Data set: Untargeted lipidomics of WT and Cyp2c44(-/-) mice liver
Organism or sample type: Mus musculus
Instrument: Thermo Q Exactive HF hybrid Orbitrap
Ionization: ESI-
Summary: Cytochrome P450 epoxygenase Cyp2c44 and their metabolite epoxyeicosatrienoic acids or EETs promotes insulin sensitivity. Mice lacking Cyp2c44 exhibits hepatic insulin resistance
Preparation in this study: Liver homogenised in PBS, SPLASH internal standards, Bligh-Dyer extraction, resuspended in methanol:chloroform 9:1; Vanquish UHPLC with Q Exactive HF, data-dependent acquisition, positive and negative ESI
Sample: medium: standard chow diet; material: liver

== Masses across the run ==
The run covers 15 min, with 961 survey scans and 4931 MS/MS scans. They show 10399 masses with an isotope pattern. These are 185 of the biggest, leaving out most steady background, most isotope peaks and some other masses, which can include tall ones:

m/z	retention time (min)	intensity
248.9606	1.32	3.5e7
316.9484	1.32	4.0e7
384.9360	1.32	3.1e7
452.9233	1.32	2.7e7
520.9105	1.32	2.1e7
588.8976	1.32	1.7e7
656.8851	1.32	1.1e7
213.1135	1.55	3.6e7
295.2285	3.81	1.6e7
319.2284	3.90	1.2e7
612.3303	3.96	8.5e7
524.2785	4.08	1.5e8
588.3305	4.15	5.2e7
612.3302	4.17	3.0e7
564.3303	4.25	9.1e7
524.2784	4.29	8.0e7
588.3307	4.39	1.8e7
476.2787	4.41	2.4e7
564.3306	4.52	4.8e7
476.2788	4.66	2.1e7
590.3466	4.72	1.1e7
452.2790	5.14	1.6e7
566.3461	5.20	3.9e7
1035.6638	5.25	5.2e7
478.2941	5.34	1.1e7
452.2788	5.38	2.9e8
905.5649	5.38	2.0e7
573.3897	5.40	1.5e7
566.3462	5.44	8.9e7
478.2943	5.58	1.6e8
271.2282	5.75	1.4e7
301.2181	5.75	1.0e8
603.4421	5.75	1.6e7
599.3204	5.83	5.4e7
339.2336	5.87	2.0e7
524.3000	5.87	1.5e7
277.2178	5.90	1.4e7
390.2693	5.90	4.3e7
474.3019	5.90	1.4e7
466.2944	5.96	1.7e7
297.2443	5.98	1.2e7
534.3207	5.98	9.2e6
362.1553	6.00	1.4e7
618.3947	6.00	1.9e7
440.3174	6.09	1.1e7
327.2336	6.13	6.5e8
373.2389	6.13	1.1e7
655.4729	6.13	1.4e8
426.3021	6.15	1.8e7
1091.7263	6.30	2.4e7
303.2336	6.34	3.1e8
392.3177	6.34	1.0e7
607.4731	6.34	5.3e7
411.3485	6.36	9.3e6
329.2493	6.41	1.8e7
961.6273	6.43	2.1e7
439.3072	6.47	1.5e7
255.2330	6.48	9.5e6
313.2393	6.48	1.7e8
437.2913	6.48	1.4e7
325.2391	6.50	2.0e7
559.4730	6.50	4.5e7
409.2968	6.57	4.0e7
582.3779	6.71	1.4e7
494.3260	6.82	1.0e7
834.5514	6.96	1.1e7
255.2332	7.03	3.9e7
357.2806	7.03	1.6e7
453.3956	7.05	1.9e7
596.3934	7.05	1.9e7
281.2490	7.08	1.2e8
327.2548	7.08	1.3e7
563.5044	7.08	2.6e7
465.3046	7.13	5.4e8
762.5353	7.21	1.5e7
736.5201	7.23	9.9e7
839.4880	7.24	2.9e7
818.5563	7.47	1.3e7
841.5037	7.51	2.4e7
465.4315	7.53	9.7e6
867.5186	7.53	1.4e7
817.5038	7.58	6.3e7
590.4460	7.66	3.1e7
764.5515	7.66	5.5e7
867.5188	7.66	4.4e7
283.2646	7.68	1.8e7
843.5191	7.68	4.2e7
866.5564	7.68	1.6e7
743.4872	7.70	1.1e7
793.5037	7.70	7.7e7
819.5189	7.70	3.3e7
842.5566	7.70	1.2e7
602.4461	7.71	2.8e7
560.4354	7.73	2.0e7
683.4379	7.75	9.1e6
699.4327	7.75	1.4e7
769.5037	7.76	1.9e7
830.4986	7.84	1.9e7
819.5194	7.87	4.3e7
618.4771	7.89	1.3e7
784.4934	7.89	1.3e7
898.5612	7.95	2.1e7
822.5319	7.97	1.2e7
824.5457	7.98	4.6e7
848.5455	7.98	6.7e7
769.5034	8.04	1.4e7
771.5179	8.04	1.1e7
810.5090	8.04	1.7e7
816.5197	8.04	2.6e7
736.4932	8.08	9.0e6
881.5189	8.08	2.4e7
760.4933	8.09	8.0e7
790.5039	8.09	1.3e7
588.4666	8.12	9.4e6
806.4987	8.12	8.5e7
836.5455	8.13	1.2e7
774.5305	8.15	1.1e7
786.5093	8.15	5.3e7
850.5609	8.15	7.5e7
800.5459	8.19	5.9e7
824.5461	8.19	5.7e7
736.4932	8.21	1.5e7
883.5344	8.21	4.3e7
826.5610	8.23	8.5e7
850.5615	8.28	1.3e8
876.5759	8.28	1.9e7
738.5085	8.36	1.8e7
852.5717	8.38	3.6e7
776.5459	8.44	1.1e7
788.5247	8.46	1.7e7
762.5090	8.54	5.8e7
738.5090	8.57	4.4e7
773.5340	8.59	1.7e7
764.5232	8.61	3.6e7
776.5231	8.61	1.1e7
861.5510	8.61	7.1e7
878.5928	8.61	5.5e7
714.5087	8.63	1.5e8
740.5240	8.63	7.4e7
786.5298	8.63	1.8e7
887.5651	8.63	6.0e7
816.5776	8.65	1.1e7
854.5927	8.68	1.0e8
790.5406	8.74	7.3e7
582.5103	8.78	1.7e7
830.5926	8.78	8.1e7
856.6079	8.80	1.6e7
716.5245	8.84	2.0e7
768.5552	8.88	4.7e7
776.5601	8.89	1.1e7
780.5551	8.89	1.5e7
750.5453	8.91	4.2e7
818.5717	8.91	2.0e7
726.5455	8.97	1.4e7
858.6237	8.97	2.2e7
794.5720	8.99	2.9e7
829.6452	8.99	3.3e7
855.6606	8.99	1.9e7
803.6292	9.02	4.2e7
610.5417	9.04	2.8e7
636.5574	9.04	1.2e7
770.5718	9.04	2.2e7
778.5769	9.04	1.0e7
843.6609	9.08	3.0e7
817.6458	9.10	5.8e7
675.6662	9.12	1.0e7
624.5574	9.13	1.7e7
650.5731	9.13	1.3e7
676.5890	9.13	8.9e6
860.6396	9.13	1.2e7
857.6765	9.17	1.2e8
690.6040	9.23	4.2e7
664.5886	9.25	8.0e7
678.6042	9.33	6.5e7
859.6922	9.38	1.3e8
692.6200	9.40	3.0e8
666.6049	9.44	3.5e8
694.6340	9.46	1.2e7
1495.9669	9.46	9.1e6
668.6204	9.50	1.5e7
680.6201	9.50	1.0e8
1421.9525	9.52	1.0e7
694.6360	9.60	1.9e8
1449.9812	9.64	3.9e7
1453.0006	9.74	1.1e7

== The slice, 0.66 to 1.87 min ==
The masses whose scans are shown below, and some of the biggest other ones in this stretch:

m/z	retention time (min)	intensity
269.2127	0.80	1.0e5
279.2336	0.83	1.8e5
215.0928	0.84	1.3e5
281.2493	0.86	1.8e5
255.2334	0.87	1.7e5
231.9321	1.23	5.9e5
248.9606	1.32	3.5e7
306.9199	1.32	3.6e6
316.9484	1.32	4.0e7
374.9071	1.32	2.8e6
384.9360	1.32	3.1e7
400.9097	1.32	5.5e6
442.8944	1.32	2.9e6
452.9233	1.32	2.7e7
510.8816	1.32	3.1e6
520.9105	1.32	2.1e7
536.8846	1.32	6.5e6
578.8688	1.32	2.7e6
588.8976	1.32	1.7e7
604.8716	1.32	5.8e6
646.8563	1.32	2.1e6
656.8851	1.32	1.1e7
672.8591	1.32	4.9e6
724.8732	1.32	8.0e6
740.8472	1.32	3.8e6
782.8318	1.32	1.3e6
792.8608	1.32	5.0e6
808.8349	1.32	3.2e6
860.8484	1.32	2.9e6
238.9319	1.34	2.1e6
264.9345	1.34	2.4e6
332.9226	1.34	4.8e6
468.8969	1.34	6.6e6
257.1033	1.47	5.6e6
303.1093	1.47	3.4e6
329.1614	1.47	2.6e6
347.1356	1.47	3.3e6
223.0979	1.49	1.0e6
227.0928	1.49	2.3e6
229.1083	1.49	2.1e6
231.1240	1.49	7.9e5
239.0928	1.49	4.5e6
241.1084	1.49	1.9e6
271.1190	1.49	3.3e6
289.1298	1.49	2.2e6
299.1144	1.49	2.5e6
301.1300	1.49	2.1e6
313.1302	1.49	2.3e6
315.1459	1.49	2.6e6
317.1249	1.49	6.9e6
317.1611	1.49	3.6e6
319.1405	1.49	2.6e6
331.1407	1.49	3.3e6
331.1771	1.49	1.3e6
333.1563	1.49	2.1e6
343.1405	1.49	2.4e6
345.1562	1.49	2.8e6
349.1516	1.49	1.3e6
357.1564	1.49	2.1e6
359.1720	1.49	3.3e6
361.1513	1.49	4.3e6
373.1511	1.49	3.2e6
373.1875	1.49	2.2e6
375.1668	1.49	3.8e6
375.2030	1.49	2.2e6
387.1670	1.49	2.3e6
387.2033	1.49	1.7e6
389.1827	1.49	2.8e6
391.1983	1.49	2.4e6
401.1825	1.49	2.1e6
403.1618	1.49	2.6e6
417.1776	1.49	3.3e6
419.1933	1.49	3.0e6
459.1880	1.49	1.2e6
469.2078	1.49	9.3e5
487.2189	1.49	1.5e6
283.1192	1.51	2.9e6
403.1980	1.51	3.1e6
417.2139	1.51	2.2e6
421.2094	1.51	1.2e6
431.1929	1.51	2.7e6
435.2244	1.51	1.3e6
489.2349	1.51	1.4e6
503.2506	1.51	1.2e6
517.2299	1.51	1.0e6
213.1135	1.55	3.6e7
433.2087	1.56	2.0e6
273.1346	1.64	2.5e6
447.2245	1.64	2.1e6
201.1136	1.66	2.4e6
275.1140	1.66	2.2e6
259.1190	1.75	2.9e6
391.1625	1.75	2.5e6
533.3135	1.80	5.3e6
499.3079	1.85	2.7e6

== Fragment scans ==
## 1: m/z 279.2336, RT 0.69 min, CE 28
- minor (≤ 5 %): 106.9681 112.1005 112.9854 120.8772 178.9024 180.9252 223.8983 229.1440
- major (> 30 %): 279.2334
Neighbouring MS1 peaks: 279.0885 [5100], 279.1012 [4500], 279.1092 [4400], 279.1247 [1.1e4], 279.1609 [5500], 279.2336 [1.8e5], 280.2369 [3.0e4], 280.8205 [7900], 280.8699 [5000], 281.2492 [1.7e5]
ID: Tentative composition C18H31O2-.

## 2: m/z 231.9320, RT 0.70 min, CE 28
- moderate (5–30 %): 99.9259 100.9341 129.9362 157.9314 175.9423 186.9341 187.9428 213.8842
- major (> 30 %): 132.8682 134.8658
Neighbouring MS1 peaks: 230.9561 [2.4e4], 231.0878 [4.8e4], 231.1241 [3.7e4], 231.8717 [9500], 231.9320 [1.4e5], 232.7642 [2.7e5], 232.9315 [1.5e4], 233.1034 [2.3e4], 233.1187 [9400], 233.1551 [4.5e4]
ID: Reads as inorganic or metal-containing ion. (p = 0.80)

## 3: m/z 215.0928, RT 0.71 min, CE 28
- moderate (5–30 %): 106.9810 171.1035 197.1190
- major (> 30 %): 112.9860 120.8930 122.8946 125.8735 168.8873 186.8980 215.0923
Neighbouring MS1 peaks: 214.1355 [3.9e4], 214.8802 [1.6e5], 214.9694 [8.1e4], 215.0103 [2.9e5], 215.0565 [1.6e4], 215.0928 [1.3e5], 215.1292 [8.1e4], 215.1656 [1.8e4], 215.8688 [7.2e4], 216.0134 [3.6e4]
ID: Tentative composition C10H15O5-. The call may need more than this one scan. The spectrum may be mixed.

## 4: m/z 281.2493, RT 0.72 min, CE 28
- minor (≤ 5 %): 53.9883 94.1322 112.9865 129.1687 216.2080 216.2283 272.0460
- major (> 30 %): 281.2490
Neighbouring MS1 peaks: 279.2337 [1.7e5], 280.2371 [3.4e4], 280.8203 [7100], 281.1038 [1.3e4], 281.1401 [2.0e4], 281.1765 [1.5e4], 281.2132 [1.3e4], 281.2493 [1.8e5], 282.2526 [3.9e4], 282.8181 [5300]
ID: Tentative composition C18H33O2-.

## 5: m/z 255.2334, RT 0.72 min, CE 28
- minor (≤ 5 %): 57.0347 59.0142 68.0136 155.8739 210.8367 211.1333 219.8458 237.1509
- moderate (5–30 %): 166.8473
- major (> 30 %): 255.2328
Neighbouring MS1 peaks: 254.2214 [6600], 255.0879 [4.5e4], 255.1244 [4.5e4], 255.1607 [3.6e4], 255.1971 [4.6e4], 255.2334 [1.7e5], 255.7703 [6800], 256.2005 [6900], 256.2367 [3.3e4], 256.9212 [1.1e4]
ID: Likely formula C16H32O2 ([M-H]-, ion C16H31O2-). The spectrum may be mixed.

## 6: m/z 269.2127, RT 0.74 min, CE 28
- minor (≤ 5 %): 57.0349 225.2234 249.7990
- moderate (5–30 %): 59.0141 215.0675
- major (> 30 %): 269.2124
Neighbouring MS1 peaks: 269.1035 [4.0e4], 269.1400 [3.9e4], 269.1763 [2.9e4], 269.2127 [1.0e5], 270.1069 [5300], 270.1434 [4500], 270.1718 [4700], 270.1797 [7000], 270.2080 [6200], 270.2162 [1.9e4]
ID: Fragment formulas: 225.2234 C15H29O-, 59.0141 C2H3O2-, 57.0349 C3H5O-. Tentative composition C16H29O3-. (p = 0.89) The spectrum may be mixed.

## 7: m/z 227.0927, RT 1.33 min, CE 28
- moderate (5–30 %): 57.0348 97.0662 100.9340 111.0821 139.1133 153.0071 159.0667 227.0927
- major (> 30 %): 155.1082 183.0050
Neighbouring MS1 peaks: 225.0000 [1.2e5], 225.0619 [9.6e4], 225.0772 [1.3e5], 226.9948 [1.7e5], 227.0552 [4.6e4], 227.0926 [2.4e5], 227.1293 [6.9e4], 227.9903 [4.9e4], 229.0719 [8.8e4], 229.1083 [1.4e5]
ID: Likely formula C11H16O5 ([M-H]-, ion C11H15O5-). The spectrum may be mixed.

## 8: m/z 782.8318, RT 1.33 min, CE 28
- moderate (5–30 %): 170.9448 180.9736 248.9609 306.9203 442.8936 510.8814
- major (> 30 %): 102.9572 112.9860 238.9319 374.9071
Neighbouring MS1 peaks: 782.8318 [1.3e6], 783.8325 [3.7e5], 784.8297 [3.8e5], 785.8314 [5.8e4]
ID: Reads as salt cluster ion (C11H11O22ClNa11-). (p = 0.92)

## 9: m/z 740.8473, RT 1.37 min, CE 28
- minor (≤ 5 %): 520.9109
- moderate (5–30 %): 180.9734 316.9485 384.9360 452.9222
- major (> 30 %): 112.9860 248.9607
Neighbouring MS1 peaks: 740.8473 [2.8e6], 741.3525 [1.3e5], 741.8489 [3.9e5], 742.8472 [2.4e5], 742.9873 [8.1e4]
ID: Reads as salt cluster ion (C11H11O22Na9K-). (p = 0.82)

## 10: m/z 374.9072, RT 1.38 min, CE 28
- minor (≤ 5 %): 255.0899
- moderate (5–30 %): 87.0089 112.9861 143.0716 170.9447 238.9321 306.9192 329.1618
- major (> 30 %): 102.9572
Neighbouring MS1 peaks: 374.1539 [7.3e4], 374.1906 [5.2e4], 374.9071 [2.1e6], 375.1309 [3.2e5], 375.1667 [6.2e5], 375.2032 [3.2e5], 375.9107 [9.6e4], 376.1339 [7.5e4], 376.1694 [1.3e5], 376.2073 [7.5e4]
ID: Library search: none. No formula scored well. By mass alone: 143.0716 C7H11O3-, 87.0089 C3H3O3-.

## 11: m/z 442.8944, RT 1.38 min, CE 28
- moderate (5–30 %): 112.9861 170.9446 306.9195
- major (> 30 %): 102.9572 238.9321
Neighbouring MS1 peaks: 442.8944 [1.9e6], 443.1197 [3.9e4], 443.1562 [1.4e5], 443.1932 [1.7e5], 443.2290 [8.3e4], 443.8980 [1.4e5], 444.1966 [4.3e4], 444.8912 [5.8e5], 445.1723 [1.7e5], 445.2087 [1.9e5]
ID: Reads as inorganic or metal-containing ion. (p = 0.80)

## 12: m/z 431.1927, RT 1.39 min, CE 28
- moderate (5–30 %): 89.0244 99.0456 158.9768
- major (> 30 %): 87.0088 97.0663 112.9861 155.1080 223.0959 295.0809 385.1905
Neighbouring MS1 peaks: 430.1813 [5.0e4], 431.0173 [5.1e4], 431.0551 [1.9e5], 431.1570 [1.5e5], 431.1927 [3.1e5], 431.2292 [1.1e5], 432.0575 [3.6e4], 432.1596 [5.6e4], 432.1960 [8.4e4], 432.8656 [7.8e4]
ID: Tentative composition C20H31O10-. (p = 0.78) The spectrum may be mixed.

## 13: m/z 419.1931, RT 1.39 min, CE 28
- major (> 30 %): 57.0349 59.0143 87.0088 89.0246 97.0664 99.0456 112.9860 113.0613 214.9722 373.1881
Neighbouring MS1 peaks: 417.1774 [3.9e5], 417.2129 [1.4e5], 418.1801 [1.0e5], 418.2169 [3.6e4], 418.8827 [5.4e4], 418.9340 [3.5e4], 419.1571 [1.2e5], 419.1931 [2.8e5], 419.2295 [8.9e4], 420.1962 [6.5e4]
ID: Tentative composition C19H31O10-. (p = 0.63) The spectrum may be mixed.

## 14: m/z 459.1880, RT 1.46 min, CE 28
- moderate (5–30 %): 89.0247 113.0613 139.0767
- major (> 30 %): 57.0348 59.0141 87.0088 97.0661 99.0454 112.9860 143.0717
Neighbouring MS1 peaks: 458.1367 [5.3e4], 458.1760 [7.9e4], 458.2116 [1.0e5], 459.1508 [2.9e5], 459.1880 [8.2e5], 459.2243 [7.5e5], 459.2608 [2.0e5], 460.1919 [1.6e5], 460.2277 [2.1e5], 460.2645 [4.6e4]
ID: Tentative composition C21H31O11-. (p = 0.83) The spectrum may be mixed.

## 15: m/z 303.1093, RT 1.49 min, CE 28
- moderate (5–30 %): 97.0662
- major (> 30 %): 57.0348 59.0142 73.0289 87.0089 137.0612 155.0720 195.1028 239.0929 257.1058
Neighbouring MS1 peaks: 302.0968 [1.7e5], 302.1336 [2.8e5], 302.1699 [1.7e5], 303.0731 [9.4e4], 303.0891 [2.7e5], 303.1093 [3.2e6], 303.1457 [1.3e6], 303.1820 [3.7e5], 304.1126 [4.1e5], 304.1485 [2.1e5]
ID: Ion formula C13H19O8-; adduct and structure open. (p = 0.99)

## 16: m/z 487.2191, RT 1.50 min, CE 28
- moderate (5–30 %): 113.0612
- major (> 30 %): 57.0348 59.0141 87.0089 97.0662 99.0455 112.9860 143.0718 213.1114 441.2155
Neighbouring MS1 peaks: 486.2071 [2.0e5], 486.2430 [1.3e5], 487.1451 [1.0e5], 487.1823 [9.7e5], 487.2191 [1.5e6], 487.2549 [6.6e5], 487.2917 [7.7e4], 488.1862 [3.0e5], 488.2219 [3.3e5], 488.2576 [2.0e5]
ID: Tentative composition C23H35O11-. (p = 0.85) The spectrum may be mixed.

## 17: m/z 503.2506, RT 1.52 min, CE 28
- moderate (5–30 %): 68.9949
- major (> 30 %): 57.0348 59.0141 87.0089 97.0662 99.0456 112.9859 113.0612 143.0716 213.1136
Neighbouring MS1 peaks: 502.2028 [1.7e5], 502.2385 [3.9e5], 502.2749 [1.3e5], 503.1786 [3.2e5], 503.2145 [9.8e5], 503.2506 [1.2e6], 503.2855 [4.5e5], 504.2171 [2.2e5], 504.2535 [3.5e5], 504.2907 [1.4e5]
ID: Assigned ions: 213.1136 C11H17O4-, 87.0089 C3H3O3-. Tentative composition C24H39O11-. (p = 0.63) The spectrum may be mixed.

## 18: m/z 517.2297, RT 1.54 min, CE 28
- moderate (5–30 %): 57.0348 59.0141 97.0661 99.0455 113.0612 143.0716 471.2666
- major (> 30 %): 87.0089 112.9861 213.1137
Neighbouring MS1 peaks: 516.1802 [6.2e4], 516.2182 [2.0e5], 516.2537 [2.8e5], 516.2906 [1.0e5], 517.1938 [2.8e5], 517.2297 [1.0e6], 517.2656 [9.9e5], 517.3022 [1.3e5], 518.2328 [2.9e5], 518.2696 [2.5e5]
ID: Peaks explained: 213.1137 C11H17O4-, 97.0661 C6H9O-, 87.0089 C3H3O3-. Tentative composition C24H37O12-. (p = 0.56) The spectrum may be mixed.

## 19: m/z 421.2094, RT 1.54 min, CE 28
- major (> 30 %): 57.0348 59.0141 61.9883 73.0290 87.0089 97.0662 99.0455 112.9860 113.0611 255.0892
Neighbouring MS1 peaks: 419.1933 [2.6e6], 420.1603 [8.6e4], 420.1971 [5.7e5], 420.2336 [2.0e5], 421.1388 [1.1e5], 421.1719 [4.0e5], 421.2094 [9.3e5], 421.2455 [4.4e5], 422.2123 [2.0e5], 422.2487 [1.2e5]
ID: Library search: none. Candidate ion formulas, none certain: C20H29N4O6-, score 0.44. By mass alone: 113.0611 C6H9O2-, 99.0455 C5H7O2-, 97.0662 C6H9O-, 87.0089 C3H3O3-, 57.0348 C3H5O-. The spectrum may be mixed.

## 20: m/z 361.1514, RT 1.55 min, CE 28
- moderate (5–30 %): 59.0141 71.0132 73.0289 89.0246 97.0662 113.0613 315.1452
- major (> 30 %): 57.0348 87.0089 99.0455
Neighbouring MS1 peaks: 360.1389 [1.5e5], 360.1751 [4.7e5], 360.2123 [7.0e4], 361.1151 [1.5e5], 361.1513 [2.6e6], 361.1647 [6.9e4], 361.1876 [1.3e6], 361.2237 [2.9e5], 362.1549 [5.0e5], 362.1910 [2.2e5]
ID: Tentative composition C16H25O9-. (p = 0.58)

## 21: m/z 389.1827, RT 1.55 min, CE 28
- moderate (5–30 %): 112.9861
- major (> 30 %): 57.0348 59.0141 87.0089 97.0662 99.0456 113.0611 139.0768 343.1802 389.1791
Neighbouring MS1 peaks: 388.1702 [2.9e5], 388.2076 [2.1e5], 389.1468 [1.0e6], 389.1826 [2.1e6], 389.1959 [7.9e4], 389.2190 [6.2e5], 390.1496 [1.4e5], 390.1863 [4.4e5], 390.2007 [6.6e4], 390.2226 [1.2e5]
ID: Ion formula C18H29O9-; adduct and structure open. (p = 1.00)

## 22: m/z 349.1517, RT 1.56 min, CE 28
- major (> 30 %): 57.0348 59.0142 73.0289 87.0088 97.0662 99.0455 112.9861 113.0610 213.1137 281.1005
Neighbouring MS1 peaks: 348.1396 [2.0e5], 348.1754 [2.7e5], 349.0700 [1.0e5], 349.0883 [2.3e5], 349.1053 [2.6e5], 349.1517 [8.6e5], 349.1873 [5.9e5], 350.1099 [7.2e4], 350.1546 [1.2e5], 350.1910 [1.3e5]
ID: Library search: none. No formula scored well. By mass alone: 113.0610 C6H9O2-, 99.0455 C5H7O2-, 87.0088 C3H3O3-, 59.0142 C2H3O2-, 57.0348 C3H5O-. The spectrum may be mixed.

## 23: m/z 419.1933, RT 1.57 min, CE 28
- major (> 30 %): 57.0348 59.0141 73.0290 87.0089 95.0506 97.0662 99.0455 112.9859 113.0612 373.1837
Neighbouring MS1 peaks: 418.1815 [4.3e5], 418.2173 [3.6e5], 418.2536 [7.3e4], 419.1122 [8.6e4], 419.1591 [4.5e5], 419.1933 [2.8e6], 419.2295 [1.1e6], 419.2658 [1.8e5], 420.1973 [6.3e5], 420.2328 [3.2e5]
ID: Assigned product ions: 99.0455 C5H7O2-, 97.0662 C6H9O-, 57.0348 C3H5O-. Tentative composition C19H31O10-. (p = 0.77)

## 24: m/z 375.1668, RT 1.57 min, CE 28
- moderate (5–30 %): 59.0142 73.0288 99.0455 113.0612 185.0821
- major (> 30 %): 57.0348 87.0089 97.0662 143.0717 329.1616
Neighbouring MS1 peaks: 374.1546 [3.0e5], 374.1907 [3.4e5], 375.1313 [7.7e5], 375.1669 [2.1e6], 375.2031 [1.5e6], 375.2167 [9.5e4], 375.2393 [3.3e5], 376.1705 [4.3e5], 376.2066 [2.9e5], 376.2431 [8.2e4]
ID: Elutes with scan 21, and the two masses fit one molecule, C16H26O7, as [M+CH3COO]- there and [M+HCOO]- here. The ion is then C17H27O9-.

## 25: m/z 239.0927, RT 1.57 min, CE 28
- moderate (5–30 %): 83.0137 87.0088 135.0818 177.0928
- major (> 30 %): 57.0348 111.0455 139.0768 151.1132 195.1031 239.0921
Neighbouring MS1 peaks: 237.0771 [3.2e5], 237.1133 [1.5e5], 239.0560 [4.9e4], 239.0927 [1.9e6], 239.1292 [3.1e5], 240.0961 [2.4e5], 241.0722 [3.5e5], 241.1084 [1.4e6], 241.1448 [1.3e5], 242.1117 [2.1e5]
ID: Elutes with scan 15, and together they fit one molecule, C12H18O6, as [M+HCOO]- there and [M-H-H2O]- here. That would make the ion C12H15O5-.

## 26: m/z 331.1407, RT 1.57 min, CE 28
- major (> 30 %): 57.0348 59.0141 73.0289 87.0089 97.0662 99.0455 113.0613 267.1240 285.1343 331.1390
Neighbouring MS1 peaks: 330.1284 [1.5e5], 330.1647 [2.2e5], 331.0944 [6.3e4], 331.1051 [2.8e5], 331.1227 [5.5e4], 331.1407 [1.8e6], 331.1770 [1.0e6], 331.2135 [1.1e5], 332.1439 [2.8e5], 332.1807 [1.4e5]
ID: Ion formula C15H23O8-; adduct and structure open. (p = 0.97)

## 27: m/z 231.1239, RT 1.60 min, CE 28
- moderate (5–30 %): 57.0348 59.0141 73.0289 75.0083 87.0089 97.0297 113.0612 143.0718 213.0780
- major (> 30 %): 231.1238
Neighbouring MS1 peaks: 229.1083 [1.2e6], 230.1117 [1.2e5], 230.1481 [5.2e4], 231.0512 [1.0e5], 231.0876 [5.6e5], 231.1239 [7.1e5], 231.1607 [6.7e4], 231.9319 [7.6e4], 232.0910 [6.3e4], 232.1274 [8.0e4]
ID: Ion formula C11H19O5-; adduct and structure open. (p = 0.97)

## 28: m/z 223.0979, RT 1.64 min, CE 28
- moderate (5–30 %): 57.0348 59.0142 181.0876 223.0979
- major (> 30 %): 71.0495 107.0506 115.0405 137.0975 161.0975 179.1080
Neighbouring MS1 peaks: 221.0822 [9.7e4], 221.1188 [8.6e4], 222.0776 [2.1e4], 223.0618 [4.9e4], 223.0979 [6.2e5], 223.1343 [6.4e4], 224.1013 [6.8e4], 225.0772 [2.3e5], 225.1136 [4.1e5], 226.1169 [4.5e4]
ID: Assigned product ions: 179.1080 C11H15O2-, 137.0975 C9H13O-, 107.0506 C7H7O-, 71.0495 C4H7O-. Likely formula C12H16O4 ([M-H]-, ion C12H15O4-). (p = 1.00)

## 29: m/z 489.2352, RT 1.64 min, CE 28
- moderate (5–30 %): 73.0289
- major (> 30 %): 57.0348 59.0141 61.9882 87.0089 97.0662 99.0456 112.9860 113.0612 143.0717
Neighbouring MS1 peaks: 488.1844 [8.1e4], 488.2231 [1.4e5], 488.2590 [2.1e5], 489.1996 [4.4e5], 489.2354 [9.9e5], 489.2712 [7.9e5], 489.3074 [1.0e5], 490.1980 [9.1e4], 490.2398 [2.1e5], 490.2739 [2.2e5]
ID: Ion formula C23H37O11-; adduct and structure open. (p = 0.98)

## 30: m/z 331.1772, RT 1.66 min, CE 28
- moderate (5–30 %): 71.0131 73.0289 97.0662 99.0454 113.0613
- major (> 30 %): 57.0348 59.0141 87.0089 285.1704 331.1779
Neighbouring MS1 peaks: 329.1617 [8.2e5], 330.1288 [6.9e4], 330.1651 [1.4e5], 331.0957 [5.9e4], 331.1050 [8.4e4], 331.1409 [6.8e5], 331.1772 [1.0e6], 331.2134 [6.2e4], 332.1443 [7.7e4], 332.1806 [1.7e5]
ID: Fragment formulas: 285.1704 C15H25O5-, 99.0454 C5H7O2-, 87.0089 C3H3O3-, 73.0289 C3H5O2-, 59.0141 C2H3O2-, 57.0348 C3H5O-. Tentative composition C16H27O7-. (p = 0.59)

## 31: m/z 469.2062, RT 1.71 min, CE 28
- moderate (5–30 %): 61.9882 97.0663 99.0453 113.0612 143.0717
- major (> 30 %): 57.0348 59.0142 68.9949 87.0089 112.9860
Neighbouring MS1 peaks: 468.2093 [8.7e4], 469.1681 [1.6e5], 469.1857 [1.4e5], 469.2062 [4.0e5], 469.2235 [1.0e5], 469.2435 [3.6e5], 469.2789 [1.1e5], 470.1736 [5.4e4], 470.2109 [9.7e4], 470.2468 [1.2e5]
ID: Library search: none. No formula scored well. By mass alone: 113.0612 C6H9O2-, 97.0663 C6H9O-, 87.0089 C3H3O3-, 59.0142 C2H3O2-, 57.0348 C3H5O-. The spectrum may be mixed.

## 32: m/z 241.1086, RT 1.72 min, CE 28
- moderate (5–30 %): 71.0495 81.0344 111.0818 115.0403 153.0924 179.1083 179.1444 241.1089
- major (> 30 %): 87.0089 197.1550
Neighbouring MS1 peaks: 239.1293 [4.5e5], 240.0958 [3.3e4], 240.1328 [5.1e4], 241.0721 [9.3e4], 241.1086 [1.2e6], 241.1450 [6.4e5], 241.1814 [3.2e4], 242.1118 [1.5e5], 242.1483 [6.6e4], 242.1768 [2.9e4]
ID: Ion formula C12H17O5-; adduct and structure open. (p = 0.99)

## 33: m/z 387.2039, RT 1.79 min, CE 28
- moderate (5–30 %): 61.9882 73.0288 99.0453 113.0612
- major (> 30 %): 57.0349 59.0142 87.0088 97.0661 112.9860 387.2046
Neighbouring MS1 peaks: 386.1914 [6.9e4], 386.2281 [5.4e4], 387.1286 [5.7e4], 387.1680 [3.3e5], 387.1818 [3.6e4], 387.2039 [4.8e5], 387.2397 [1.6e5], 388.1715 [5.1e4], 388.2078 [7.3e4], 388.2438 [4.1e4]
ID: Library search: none. Candidate ion formulas, none certain: C20H27N4O4-, score 0.40. By mass alone: 113.0612 C6H9O2-, 97.0661 C6H9O-, 87.0088 C3H3O3-, 59.0142 C2H3O2-, 57.0349 C3H5O-. The spectrum may be mixed.

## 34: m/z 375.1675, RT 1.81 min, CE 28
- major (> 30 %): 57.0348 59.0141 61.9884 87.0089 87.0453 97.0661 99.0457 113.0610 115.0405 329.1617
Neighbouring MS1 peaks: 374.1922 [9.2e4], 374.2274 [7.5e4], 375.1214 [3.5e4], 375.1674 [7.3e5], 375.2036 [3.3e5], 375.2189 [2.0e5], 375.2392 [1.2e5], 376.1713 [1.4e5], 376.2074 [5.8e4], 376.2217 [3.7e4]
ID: This mass peaks at the same time as that of scan 21, and together they fit one molecule, C16H26O7, as [M+CH3COO]- there and [M+HCOO]- here. So this ion is probably C17H27O9-.

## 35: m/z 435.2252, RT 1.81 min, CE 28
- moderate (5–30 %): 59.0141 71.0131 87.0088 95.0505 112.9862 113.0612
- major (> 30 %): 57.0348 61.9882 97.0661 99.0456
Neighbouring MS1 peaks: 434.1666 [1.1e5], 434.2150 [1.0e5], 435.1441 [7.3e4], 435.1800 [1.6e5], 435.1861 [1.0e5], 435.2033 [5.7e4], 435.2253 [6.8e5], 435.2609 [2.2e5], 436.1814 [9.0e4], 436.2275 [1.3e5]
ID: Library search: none. Candidate ion formulas, none certain: C21H31N4O6-, score 0.25. By mass alone: 113.0612 C6H9O2-, 99.0456 C5H7O2-, 97.0661 C6H9O-, 59.0141 C2H3O2-, 57.0348 C3H5O-.

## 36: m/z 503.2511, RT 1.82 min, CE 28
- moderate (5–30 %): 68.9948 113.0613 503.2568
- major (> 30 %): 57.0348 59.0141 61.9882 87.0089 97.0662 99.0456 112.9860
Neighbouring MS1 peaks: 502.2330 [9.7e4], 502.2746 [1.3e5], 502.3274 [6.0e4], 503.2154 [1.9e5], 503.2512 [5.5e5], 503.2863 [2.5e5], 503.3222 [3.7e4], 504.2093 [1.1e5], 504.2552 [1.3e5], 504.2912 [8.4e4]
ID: Tentative composition C24H39O11-. Another ion of the same compound would help confirm this. (p = 0.73)

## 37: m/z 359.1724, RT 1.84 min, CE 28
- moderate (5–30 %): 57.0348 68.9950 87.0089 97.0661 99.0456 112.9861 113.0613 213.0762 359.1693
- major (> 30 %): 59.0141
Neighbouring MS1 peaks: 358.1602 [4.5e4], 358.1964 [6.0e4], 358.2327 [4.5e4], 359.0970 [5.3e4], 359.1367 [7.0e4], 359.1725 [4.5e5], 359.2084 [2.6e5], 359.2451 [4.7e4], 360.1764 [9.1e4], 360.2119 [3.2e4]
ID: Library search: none. Candidate ion formulas, none certain: C18H23N4O4-, score 0.16. By mass alone: 99.0456 C5H7O2-, 97.0661 C6H9O-, 87.0089 C3H3O3-, 59.0141 C2H3O2-, 57.0348 C3H5O-.

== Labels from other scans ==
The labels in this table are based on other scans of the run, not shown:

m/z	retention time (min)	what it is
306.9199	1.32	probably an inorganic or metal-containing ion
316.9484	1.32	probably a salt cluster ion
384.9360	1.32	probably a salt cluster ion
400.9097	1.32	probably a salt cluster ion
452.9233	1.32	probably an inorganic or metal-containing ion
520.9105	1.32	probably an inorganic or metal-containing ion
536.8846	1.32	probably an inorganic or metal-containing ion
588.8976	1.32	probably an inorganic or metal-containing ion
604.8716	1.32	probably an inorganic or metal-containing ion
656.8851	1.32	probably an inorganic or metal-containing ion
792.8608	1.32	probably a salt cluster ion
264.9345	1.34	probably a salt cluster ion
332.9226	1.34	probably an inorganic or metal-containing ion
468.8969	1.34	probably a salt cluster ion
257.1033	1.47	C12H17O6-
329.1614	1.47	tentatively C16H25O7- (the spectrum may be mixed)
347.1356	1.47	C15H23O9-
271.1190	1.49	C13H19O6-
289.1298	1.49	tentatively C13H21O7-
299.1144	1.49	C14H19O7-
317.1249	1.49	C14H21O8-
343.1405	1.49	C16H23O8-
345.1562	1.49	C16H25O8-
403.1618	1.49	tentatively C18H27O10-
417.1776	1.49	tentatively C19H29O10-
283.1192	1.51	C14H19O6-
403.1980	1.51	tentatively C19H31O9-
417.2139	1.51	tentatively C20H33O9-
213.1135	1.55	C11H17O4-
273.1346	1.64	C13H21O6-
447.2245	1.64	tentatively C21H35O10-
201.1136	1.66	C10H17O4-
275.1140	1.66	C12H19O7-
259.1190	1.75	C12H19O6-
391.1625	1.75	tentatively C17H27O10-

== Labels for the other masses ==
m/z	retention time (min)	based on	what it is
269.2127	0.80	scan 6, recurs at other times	tentatively C16H29O3- (the spectrum may be mixed) (perhaps background, or a peak's tail)
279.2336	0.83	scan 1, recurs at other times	tentatively C18H31O2- (perhaps background, or a peak's tail)
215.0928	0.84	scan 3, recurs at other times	tentatively C10H15O5- (the spectrum may be mixed) (perhaps background, or a peak's tail)
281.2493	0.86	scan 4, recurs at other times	tentatively C18H33O2- (perhaps background, or a peak's tail)
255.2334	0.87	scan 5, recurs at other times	probably C16H32O2 [M-H]- (the spectrum may be mixed) (perhaps background, or a peak's tail)
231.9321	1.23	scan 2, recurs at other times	probably an inorganic or metal-containing ion (perhaps background, or a peak's tail)
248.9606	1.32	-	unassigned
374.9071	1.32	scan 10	unassigned
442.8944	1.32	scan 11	probably an inorganic or metal-containing ion
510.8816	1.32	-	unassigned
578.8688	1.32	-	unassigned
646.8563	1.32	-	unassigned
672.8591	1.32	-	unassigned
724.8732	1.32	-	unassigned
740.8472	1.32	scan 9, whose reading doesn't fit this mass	unassigned
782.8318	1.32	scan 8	probably a salt cluster ion
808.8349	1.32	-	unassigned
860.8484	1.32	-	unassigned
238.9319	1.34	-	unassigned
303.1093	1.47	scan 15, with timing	probably [M+HCOO]- of the molecule that gives 257.1033 (C12H18O6)
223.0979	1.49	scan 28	probably C12H16O4 [M-H]-
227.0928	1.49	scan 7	probably C11H16O5 [M-H]- (the spectrum may be mixed)
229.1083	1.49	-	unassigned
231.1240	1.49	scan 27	C11H19O5-
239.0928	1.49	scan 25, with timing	probably [M-H-H2O]- of the molecule that gives 257.1033 (C12H18O6)
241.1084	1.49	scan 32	C12H17O5-
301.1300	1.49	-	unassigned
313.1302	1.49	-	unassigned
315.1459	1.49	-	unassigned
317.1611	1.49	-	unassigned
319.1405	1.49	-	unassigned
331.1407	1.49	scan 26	C15H23O8-
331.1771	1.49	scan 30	tentatively C16H27O7-
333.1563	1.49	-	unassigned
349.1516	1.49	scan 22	unassigned
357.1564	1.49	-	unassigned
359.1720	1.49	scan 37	unassigned
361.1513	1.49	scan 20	tentatively C16H25O9-
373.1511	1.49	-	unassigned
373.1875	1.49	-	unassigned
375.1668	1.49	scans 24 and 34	tentatively C17H27O9- (the spectrum may be mixed)
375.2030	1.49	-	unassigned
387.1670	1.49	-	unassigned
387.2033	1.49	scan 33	unassigned
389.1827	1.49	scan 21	C18H29O9-
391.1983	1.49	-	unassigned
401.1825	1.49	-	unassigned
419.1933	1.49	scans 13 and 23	tentatively C19H31O10- (the spectrum may be mixed)
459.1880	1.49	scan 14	tentatively C21H31O11- (the spectrum may be mixed)
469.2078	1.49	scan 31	unassigned
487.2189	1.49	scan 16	tentatively C23H35O11- (the spectrum may be mixed)
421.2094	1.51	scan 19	unassigned
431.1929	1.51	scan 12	tentatively C20H31O10- (the spectrum may be mixed)
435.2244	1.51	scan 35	unassigned
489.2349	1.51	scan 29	C23H37O11-
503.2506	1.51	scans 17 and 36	tentatively C24H39O11- (the spectrum may be mixed)
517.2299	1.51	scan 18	tentatively C24H37O12- (the spectrum may be mixed)
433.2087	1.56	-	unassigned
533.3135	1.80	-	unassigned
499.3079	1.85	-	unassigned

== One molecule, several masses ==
- At 1.47 min, 3 masses probably come from one molecule, C12H18O6: 257.1033 [M-H]-, 303.1093 [M+HCOO]- and 239.0928 [M-H-H2O]-.